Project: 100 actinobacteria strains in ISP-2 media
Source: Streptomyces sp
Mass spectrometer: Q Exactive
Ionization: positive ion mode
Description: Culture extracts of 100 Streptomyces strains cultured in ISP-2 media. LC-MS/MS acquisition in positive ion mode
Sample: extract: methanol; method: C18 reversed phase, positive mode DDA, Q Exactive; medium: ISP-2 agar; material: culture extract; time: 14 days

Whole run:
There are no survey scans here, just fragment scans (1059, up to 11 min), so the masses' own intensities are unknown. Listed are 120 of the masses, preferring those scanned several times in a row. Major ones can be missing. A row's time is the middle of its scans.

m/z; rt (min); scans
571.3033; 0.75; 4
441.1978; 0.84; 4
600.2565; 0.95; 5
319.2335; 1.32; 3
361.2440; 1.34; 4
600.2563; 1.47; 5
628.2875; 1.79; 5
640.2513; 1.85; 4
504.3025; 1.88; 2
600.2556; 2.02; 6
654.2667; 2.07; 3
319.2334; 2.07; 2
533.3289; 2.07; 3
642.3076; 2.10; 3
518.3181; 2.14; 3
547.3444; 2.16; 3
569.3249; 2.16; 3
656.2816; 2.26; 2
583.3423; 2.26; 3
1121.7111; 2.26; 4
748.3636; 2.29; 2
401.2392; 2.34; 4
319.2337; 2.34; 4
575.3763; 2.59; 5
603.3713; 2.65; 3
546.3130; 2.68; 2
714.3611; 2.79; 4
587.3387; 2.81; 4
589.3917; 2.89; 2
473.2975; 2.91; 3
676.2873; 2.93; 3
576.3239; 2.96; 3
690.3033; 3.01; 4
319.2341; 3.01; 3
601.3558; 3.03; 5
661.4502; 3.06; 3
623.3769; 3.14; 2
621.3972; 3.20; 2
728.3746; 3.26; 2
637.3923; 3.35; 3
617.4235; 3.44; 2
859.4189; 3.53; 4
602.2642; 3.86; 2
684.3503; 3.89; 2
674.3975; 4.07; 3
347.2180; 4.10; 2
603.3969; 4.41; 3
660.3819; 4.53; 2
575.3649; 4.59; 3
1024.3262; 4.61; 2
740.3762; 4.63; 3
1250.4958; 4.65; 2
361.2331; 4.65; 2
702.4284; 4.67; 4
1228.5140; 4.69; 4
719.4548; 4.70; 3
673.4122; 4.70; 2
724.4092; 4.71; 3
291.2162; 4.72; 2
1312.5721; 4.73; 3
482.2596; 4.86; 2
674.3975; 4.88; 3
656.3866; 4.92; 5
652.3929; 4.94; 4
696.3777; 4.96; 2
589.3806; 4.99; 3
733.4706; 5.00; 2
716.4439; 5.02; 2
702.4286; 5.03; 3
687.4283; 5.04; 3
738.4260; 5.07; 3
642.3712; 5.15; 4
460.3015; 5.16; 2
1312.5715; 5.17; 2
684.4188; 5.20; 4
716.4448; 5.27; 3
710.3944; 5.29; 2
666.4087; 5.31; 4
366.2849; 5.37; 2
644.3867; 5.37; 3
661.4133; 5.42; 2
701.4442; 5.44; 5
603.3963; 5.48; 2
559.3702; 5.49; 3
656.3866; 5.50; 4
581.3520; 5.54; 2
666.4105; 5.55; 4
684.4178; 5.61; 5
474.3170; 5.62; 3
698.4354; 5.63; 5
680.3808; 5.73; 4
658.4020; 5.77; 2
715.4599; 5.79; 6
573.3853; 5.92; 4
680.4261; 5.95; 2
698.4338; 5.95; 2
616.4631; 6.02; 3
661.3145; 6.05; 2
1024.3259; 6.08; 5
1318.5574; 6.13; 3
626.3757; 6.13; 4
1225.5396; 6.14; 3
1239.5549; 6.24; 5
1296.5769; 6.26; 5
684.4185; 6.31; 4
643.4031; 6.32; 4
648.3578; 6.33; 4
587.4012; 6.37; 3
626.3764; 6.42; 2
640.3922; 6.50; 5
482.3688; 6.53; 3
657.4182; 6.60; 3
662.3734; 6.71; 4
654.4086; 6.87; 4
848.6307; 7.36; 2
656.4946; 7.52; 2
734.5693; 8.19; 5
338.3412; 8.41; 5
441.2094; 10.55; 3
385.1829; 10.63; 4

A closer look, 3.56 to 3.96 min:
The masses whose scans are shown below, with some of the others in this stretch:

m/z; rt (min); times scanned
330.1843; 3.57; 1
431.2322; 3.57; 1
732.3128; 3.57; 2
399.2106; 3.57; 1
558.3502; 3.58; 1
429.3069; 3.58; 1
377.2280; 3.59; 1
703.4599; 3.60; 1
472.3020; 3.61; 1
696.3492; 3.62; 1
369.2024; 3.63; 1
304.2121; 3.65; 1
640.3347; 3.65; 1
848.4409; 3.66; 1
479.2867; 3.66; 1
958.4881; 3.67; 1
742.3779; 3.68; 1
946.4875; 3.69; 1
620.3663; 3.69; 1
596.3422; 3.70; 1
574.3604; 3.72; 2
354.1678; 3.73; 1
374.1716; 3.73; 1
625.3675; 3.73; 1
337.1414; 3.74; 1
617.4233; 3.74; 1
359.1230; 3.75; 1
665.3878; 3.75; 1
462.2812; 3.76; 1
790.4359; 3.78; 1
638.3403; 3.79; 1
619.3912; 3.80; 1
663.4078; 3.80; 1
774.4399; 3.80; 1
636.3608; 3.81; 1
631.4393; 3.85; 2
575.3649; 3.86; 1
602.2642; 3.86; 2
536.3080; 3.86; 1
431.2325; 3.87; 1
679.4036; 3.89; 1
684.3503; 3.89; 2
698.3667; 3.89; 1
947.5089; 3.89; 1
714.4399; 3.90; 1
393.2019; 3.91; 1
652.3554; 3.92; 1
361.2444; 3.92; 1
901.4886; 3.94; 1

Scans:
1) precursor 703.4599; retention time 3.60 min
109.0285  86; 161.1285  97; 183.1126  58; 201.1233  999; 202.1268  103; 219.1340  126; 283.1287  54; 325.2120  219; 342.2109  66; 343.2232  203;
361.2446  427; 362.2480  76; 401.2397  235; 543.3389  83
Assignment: Ion C33H63N6O10+, likely [M+H]+ of C33H62N6O10; structure open. Estimated probability 0.97. Class: Fatty Acyls.
Assigned peaks: 109.0285 C6H5O2+; 161.1285 C7H17N2O2+; 183.1126 C9H15N2O2+; 219.1340 C9H19N2O4+; 283.1287 C13H19N2O5+; 361.2446 C16H33N4O5+; 543.3389 C26H47N4O8+

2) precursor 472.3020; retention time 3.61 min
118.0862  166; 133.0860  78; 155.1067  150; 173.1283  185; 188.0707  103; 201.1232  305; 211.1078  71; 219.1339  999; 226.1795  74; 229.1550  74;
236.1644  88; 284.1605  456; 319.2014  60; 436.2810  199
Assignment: Ion C23H42N3O7+, likely [M+H]+ of C23H41N3O7; structure open. Estimated probability 0.95.
Assigned peaks: 118.0862 C5H12NO2+; 133.0860 C6H13O3+; 155.1067 C9H15O2+; 173.1283 C8H17N2O2+; 188.0707 C11H10NO2+; 211.1078 C10H15N2O3+; 219.1339 C9H19N2O4+; 226.1795 C13H24NO2+; 229.1550 C11H21N2O3+; 236.1644 C14H22NO2+; 284.1605 C13H22N3O4+; 436.2810 C23H38N3O5+ (2 H2O lost)

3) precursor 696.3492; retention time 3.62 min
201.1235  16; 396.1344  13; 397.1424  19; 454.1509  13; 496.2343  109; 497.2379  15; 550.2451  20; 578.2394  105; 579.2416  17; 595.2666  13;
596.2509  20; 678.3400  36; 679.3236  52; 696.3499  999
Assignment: Losses from the precursor: NH3 to 679.3236, H2O to 678.3400. Formula: undetermined. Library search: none.

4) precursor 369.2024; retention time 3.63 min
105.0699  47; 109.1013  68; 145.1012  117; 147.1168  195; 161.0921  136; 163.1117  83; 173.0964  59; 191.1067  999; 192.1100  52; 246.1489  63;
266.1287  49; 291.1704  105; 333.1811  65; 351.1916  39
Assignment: Best ion formula, uncertain: C18H29N2O6+. Estimated probability 0.78.
Assigned peaks: 105.0699 C8H9+; 109.1013 C8H13+; 145.1012 C11H13+; 147.1168 C11H15+; 161.0921 C6H13N2O3+; 163.1117 C11H15O+; 173.0964 C12H13O+; 191.1067 C12H15O2+; 246.1489 C15H20NO2+; 291.1704 C16H23N2O3+ (C2H6O3 lost); 333.1811 C18H25N2O4+ (2 H2O lost)

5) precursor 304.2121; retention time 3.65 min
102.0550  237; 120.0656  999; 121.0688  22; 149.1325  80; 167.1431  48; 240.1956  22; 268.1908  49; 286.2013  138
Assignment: Ion C15H30NO5+, likely [M+H]+ of C15H29NO5; structure open. Estimated probability 0.98. Class: Carboxylic acids and derivatives.
Ranked candidates for C15H29NO5 [M+H]+: CCCCCCCCC(O)CC(=O)NC(C(=O)O)C(C)O (in silico) (7%); 4-hydroxy-2-(3-hydroxyundecanoylamino)butanoic acid, CCCCCCCCC(O)CC(=O)NC(CCO)C(=O)O (in silico) (7%); something else (86%)
Assigned peaks: 102.0550 C4H8NO2+; 120.0656 C4H10NO3+; 149.1325 C11H17+; 167.1431 C11H19O+; 268.1908 C15H26NO3+ (2 H2O lost); 286.2013 C15H28NO4+ (H2O lost)

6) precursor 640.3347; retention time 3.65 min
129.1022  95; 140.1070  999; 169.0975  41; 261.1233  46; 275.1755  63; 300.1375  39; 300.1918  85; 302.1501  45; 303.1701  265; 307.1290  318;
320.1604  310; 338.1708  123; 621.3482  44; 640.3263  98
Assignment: By mass alone: 140.1070 C8H14NO+, 129.1022 C6H13N2O+. Formula: undetermined. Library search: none.

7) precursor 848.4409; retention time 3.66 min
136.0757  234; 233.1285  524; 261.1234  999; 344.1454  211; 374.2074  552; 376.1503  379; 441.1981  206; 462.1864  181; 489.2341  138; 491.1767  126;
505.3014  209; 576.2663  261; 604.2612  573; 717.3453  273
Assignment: Ion C40H62N7O13+, likely [M+H]+ of C40H61N7O13; structure open. Estimated probability 0.97. Class: Polypeptides.
Assigned peaks: 136.0757 C8H10NO+; 233.1285 C13H17N2O2+; 261.1234 C14H17N2O3+; 604.2612 C28H38N5O10+

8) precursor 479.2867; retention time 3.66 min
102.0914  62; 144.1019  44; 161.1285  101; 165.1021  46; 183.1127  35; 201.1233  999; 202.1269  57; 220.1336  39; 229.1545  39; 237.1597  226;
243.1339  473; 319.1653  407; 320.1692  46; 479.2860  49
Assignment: Ion C24H39N4O6+, likely [M+H]+ of C24H38N4O6; structure open. Estimated probability 0.97. Class: Benzene and substituted derivatives.
Ranked candidates for C24H38N4O6 [M+H]+: Terragine D, CC(=O)NCCCCCN(O)C(=O)CCC(=O)NCCCCCN(O)C(=O)Cc1ccccc1 (17%); CC(=O)N(O)CCCCCNC(=O)CCC(=O)N(O)CCCCCNC(=O)Cc1ccccc1 (in silico) (5%); something else (78%)
Assigned peaks: 102.0914 C5H12NO+; 144.1019 C7H14NO2+; 161.1285 C7H17N2O2+; 165.1021 C9H13N2O+; 237.1597 C13H21N2O2+; 243.1339 C11H19N2O4+; 319.1653 C17H23N2O4+; 479.2860 C24H39N4O6+ (precursor)

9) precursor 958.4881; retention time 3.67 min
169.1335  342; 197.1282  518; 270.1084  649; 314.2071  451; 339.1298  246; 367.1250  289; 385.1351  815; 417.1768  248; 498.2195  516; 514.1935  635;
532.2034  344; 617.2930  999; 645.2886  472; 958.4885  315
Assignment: By mass alone: 169.1335 C9H17N2O+. Formula: undetermined. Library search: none.

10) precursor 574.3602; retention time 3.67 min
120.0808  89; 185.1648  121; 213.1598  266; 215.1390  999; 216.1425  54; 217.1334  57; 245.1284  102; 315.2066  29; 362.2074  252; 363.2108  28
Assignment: Ion C30H48N5O6+, likely [M+H]+ of C30H47N5O6; structure open. Estimated probability 0.99. Class: Polypeptides.
Assigned peaks: 120.0808 C8H10N+; 185.1648 C10H21N2O+; 213.1598 C11H21N2O2+; 215.1390 C10H19N2O3+; 217.1334 C13H17N2O+; 245.1284 C14H17N2O2+; 362.2074 C19H28N3O4+

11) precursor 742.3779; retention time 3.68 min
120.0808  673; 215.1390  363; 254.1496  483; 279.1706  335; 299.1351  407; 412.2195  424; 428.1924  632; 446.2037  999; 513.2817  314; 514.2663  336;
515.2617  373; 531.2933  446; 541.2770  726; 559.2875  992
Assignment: By mass alone: 120.0808 C8H10N+. Often a marker: 120.0808 (phenylalanine immonium); isomers are possible. Formula: undetermined. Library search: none.

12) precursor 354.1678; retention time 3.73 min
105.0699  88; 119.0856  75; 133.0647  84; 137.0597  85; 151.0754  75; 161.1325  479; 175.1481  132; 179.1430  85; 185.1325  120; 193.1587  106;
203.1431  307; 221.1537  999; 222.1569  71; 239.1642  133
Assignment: By mass alone: 161.1325 C12H17+, 119.0856 C9H11+, 105.0699 C8H9+. Ranked ion formulas (unconfirmed): C14H29NO7P+ 0.33. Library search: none.

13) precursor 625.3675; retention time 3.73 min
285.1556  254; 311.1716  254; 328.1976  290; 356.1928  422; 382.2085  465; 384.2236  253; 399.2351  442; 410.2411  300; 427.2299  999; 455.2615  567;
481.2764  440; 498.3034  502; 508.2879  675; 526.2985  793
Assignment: Formula: undetermined. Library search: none.

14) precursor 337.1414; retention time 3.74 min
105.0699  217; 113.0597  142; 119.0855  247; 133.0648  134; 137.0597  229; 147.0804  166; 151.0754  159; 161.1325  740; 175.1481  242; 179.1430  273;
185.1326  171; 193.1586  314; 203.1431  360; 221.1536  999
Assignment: By mass alone: 161.1325 C12H17+, 119.0855 C9H11+, 113.0597 C6H9O2+, 105.0699 C8H9+. Formula: undetermined. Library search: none.

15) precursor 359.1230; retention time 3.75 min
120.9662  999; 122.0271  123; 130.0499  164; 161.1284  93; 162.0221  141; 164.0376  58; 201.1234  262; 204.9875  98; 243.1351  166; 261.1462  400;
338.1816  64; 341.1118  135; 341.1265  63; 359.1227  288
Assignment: Best ion formula, uncertain: C14H25NaO7P+.

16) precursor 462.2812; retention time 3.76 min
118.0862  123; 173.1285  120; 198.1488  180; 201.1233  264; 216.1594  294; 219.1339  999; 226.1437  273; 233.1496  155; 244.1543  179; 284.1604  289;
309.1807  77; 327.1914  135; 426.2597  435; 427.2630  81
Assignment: Losses from the precursor: 2 H2O to 426.2597. By mass alone: 173.1285 C8H17N2O2+, 118.0862 C5H12NO2+. Ranked ion formulas (unconfirmed): C21H40N3O8+ 0.12. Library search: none.

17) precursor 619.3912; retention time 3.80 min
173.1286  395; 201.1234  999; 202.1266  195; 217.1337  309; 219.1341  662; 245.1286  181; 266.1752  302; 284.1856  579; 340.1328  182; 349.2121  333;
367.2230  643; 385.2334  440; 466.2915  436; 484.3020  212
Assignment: By mass alone: 173.1286 C8H17N2O2+. Formula: undetermined. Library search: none.

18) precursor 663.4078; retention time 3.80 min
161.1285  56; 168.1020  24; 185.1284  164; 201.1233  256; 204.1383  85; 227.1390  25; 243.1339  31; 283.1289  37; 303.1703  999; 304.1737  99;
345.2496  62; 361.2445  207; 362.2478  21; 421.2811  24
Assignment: Ion C33H55N6O8+, likely [M+H]+ of C33H54N6O8; structure open. Estimated probability 0.99. Class: Benzene and substituted derivatives.
Ranked candidates for C33H54N6O8 [M+H]+: CC(=O)NCCCCCN(O)C(=O)CCC(=O)NCCCCCN(O)C(=O)CCC(=O)NCCCCCNC(=O)Cc1ccccc1 (in silico) (10%); something else (90%)
Assigned peaks: 161.1285 C7H17N2O2+; 185.1284 C9H17N2O2+; 204.1383 C13H18NO+; 303.1703 C17H23N2O3+; 345.2496 C16H33N4O4+; 361.2445 C16H33N4O5+

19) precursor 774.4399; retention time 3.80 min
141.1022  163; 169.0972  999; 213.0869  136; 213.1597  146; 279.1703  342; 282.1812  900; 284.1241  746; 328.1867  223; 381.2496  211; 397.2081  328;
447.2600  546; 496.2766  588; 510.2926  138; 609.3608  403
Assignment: By mass alone: 169.0972 C8H13N2O2+, 141.1022 C7H13N2O+. Formula: undetermined. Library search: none.

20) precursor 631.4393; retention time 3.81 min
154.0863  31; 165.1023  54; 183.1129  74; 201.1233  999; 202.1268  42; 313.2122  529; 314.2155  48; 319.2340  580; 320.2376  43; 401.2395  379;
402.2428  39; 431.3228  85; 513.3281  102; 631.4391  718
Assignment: Best ion formula, uncertain: C30H59N6O8+. Estimated probability 0.51.
Assigned peaks: 165.1023 C9H13N2O+; 183.1129 C9H15N2O2+; 319.2340 C14H31N4O4+; 401.2395 C18H33N4O6+; 431.3228 C21H43N4O5+; 513.3281 C25H45N4O7+; 631.4391 C30H59N6O8+ (precursor)

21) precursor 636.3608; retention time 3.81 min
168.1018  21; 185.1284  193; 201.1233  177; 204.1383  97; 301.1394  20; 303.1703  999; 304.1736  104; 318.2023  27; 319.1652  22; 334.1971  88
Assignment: Best ion formula, uncertain: C31H50N5O9+. A better scan would help confirm this. Estimated probability 0.89.
Assigned peaks: 185.1284 C9H17N2O2+; 204.1383 C13H18NO+; 303.1703 C17H23N2O3+; 334.1971 C14H28N3O6+

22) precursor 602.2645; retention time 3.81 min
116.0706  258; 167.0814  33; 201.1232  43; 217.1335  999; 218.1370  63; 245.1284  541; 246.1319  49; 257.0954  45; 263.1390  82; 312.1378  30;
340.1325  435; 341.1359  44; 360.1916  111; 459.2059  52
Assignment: Ion C29H40N5O7S+, likely [M+H]+ of C29H39N5O7S; structure open. Estimated probability 0.99.
Ranked candidates for C29H39N5O7S [M+H]+: CSCCC(NC(=O)C1CCC(=O)N1)C(=O)N1CCCC1C(=O)NC(Cc1ccccc1)C(=O)N1CCCC1C(=O)O (in silico) (22%); something else (78%)
Assigned peaks: 116.0706 C5H10NO2+; 217.1335 C13H17N2O+; 245.1284 C14H17N2O2+; 263.1390 C14H19N2O3+; 340.1325 C15H22N3O4S+; 459.2059 C23H31N4O4S+

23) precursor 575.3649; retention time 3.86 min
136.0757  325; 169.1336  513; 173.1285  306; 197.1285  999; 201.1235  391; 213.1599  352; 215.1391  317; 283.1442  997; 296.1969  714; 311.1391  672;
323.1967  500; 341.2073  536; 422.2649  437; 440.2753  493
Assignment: By mass alone: 173.1285 C8H17N2O2+, 169.1336 C9H17N2O+, 136.0757 C8H10NO+. Often a marker: 136.0757 (tyrosine immonium); isomers are possible. Ranked ion formulas (unconfirmed): C27H51N4O9+ 0.35. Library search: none.

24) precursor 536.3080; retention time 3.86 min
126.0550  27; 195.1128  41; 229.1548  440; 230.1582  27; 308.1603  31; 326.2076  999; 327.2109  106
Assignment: Ion C26H42N5O7+, likely [M+H]+ of C26H41N5O7; structure open. Estimated probability 0.99. Class: Polypeptides.
Ranked candidates for C26H41N5O7 [M+H]+: CCC(C)C(NC(=O)C1CCCN1C(=O)C1CCCN1C(=O)C(NC(=O)C1CCC(=O)N1)C(C)C)C(=O)O (in silico) (10%); CC(C)CC(NC(=O)C1CCCN1C(=O)C1CCCN1C(=O)C(NC(=O)C1CCC(=O)N1)C(C)C)C(=O)O (in silico) (6%); something else (84%)
Assigned peaks: 195.1128 C10H15N2O2+; 229.1548 C11H21N2O3+; 326.2076 C16H28N3O4+

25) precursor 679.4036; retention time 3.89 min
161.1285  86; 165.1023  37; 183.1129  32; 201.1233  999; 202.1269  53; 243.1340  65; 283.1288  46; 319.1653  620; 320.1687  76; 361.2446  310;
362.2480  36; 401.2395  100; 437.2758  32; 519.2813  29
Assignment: Ion C33H55N6O9+, likely [M+H]+ of C33H54N6O9; structure open. Estimated probability 0.95. Class: Benzene and substituted derivatives.
Ranked candidates for C33H54N6O9 [M+H]+: CC(=O)N(O)CCCCCNC(=O)CCC(=O)N(O)CCCCCNC(=O)CCC(=O)N(O)CCCCCNC(=O)Cc1ccccc1 (23%); CC(=O)NCCCCCN(O)C(=O)CCC(=O)NCCCCCN(O)C(=O)CCC(=O)NCCCCCN(O)C(=O)Cc1ccccc1 (in silico) (3%); something else (74%)
Assigned peaks: 161.1285 C7H17N2O2+; 243.1340 C11H19N2O4+; 361.2446 C16H33N4O5+; 401.2395 C18H33N4O6+

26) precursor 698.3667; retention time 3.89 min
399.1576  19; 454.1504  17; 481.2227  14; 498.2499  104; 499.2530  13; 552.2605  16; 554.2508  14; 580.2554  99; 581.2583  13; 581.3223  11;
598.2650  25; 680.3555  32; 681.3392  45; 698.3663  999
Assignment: Losses from the precursor: NH3 to 681.3392, H2O to 680.3555. Ranked ion formulas (unconfirmed): C37H52N3O10+ 0.42; C32H57N3NaO10S+ 0.26. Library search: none.

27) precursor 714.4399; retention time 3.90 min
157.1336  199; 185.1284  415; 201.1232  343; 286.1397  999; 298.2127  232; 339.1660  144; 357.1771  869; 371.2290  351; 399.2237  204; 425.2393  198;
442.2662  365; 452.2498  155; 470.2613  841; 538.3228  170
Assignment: Ion C33H60N7O10+, likely [M+H]+ of C33H59N7O10; structure open. Estimated probability 0.73. Class: Carboxylic acids and derivatives.
Assigned peaks: 157.1336 C8H17N2O+; 185.1284 C9H17N2O2+; 298.2127 C15H28N3O3+; 470.2613 C21H36N5O7+; 538.3228 C26H44N5O7+

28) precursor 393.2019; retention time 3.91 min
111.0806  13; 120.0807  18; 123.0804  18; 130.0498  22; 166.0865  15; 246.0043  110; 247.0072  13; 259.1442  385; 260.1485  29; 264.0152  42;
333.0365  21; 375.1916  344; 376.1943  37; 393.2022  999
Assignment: Ion C20H29N2O6+, likely [M+H]+ of C20H28N2O6; structure open. Estimated probability 0.92.
Ranked candidates for C20H28N2O6 [M+H]+: Hunanamycin A, Cc1cc2c3c(c1C)C(C)(C)CCn3c(=O)c(=O)n2CC(O)C(O)C(O)CO (49%); Cc1cc2nc(OCC(O)C(O)C(O)CO)c(=O)n3c2c(c1C)C(C)(C)CC3 (17%); something else (34%)
Assigned peaks: 120.0807 C8H10N+; 123.0804 C8H11O+; 130.0498 C5H8NO3+; 259.1442 C15H19N2O2+; 375.1916 C20H27N2O5+ (H2O lost); 393.2022 C20H29N2O6+ (precursor)

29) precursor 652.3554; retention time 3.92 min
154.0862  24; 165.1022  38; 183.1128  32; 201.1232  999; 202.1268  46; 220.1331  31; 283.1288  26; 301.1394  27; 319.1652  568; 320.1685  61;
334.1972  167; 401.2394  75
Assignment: Best ion formula, uncertain: C29H51N5NaO10+. This ion alone may not settle the call. Estimated probability 0.75.
Assigned peaks: 319.1652 C17H23N2O4+; 334.1972 C14H28N3O6+

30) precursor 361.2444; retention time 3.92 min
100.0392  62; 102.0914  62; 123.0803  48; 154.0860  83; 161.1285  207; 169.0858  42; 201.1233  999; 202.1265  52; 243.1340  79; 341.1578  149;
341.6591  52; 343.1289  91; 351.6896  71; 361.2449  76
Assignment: [M+H]+ of C16H32N4O5; a weak lead is CC(=O)N(O)CCCCCNC(=O)CCC(=O)N(O)CCCCCN or something close to it. Estimated probability 0.52. Class: Fatty Acyls.
Ranked candidates for C16H32N4O5 [M+H]+: CC(=O)N(O)CCCCCNC(=O)CCC(=O)N(O)CCCCCN (41%); something else (59%)
Assigned peaks: 100.0392 C4H6NO2+; 102.0914 C5H12NO+; 123.0803 C8H11O+; 154.0860 C8H12NO2+; 161.1285 C7H17N2O2+; 169.0858 C9H13O3+; 243.1340 C11H19N2O4+; 361.2449 C16H33N4O5+ (precursor)

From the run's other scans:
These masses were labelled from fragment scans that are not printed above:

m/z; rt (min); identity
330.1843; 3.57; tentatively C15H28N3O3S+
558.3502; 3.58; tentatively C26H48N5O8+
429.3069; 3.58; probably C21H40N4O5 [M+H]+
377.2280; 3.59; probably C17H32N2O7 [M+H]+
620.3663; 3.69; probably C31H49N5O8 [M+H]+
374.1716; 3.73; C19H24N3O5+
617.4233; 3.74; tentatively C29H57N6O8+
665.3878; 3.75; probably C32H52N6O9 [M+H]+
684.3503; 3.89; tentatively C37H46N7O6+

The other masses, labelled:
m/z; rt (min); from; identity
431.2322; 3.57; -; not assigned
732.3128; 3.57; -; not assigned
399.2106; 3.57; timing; probably [M+Na]+ of the molecule that gives 377.2280 (C17H32N2O7)
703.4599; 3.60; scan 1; probably C33H62N6O10 [M+H]+
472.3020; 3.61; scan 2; probably C23H41N3O7 [M+H]+
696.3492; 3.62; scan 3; not assigned
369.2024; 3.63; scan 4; tentatively C18H29N2O6+
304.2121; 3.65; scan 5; probably C15H29NO5 [M+H]+
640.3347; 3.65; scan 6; not assigned
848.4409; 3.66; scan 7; probably C40H61N7O13 [M+H]+
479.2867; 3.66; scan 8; probably C24H38N4O6 [M+H]+
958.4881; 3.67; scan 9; not assigned
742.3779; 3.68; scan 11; not assigned
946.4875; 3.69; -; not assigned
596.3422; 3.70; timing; probably [M+Na]+ of the molecule that gives 574.3604 (C30H47N5O6)
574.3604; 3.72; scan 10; probably C30H47N5O6 [M+H]+
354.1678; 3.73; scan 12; not assigned
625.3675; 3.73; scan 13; not assigned
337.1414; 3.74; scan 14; not assigned
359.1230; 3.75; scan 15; tentatively C14H25NaO7P+
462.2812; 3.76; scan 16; not assigned
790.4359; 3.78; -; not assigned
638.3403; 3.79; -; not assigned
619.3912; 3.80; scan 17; not assigned
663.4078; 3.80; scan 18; probably C33H54N6O8 [M+H]+
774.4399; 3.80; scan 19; not assigned
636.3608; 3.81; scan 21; tentatively C31H50N5O9+
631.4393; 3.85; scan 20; tentatively C30H59N6O8+
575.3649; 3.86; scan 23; not assigned
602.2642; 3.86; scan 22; probably C29H39N5O7S [M+H]+
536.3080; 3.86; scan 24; probably C26H41N5O7 [M+H]+
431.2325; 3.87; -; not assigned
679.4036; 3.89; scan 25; probably C33H54N6O9 [M+H]+
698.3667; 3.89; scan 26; not assigned
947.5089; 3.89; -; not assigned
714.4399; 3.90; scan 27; probably C33H59N7O10 [M+H]+
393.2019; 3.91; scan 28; probably C20H28N2O6 [M+H]+
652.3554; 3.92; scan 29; tentatively C29H51N5NaO10+
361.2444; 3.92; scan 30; tentatively CC(=O)N(O)CCCCCNC(=O)CCC(=O)N(O)CCCCCN or an isomer, C16H32N4O5 [M+H]+
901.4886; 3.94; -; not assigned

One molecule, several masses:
- At 3.59 min, 2 masses probably come from one molecule, C17H32N2O7: 377.2280 [M+H]+ and 399.2106 [M+Na]+.
- At 3.72 min, 2 masses probably come from one molecule, C30H47N5O6: 574.3604 [M+H]+ and 596.3422 [M+Na]+.